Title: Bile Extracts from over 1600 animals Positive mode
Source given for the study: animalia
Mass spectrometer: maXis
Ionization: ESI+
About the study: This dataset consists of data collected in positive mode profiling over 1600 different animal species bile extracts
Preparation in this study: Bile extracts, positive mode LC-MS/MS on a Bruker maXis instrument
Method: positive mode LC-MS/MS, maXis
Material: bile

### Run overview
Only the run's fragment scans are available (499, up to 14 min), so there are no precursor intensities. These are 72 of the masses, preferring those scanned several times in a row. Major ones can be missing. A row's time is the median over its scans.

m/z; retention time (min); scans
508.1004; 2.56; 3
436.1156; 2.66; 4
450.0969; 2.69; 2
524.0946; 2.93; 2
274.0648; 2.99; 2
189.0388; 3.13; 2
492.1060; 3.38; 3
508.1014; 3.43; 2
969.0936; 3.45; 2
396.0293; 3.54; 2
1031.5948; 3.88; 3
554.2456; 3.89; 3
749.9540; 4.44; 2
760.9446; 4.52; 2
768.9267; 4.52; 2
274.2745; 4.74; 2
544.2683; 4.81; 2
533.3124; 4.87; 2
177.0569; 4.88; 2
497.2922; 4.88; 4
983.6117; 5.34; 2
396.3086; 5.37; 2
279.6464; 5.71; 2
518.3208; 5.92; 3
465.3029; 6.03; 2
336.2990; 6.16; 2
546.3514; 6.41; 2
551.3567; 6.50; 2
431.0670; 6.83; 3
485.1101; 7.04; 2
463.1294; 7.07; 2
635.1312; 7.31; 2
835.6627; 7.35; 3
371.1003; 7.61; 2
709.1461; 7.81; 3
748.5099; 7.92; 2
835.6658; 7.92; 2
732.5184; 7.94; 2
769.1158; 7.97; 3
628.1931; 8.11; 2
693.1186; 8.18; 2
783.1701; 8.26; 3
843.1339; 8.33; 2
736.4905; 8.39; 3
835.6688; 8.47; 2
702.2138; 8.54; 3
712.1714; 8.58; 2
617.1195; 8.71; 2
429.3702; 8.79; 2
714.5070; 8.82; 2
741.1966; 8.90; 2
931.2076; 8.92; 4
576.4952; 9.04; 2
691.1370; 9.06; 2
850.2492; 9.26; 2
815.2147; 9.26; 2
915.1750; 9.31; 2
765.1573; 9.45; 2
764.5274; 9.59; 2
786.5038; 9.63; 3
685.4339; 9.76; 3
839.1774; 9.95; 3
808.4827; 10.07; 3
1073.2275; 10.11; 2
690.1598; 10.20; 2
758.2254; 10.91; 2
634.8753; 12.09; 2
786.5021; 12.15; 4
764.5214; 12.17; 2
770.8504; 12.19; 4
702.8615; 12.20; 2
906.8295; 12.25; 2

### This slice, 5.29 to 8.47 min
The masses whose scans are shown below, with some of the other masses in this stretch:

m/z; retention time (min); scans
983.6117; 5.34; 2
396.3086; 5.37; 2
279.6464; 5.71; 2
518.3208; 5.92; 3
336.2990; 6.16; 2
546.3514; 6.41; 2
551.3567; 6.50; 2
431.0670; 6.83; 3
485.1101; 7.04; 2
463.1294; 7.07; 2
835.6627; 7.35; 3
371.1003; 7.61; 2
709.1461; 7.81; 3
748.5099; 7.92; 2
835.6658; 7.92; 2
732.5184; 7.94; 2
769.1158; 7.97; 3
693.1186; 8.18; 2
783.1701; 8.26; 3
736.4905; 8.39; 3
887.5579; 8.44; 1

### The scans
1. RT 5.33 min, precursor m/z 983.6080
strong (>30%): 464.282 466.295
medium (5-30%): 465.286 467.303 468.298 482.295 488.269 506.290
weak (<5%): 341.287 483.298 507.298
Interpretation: Tentatively the lipid LPC 16:2 (C24H46NO7P, [2M+H]+). This ion alone may not settle the call. Estimated probability 0.59.
Peak formulas, by exact mass: 468.298: C22H48NO5P2+

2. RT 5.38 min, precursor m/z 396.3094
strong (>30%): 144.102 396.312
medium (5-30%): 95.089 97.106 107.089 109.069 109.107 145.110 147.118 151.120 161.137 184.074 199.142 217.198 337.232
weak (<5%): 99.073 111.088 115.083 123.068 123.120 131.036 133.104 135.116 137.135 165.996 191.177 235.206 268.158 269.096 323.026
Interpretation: Best ion formula, uncertain: C23H42NO4+.

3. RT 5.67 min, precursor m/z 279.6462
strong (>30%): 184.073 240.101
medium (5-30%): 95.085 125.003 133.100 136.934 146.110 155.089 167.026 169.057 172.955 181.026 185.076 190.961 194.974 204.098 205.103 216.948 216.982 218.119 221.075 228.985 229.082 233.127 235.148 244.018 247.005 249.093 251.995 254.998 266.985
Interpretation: No annotation.

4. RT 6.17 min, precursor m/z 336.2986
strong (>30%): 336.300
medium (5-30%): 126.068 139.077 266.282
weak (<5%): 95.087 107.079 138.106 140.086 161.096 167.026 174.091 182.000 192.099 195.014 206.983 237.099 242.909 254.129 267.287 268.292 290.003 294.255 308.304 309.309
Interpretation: Best ion formula, uncertain: C20H38N3O+. A better scan would help confirm this.

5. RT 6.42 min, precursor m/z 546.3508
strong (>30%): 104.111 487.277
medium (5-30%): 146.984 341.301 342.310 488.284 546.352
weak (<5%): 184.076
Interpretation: Tentatively the lipid LPC 18:0 (C26H54NO7P, [M+Na]+). Estimated probability 0.53.
Peak formulas, by exact mass: 146.984: C4H4O4P+ | 184.076: C12H10NO+ | 487.277: C23H45NaO7P+ (C3H9N lost) | 546.352: C26H54NNaO7P+ (precursor)

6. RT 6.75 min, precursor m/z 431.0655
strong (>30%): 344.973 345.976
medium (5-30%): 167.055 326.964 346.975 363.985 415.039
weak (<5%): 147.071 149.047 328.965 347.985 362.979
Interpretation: Likely inorganic or metal-containing ion. Estimated probability 0.80.

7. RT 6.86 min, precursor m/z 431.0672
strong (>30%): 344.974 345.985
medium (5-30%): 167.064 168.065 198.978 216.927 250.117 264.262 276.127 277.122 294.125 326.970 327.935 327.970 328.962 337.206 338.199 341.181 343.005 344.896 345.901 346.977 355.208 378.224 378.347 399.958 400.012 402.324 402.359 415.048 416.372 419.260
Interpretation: Likely inorganic or metal-containing ion. A better scan would help confirm this. Estimated probability 0.78.

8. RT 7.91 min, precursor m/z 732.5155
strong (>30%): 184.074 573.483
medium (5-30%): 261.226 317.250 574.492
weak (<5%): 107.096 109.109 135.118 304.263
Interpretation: Best ion formula, uncertain: C39H75NO9P+. Estimated probability 0.76. Likely class: Glycerophospholipids.
Peak formulas, by exact mass: 184.074: C5H15NO4P+ | 304.263: C20H34NO+ | 574.492: C33H69NO4P+

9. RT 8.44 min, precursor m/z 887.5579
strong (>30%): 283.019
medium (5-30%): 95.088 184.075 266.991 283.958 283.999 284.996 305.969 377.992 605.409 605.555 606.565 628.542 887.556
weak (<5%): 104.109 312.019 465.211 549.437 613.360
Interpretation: Best ion formula, uncertain: C45H85NaO13P+. Estimated probability 0.73.
Peak formulas, by exact mass: 283.019: C6H13NaO9P+ | 284.996: C5H11NaO10P+ | 887.556: C45H85NaO13P+ (precursor)

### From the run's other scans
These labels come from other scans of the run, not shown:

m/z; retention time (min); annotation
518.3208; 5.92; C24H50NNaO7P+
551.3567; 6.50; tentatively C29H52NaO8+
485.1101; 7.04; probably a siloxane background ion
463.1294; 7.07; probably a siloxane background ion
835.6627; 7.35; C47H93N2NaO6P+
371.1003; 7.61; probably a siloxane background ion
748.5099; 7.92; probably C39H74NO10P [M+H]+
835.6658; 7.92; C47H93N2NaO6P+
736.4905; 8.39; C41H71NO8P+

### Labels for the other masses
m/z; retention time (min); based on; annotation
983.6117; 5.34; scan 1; tentatively LPC 16:2, C24H46NO7P [2M+H]+
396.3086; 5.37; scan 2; tentatively C23H42NO4+
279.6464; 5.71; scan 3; not assigned
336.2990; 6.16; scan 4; tentatively C20H38N3O+
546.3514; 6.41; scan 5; tentatively LPC 18:0, C26H54NO7P [M+Na]+
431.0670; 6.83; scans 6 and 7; probably an inorganic or metal-containing ion
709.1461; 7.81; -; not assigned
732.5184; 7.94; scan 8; tentatively C39H75NO9P+
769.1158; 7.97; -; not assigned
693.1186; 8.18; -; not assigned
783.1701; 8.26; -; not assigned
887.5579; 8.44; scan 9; tentatively C45H85NaO13P+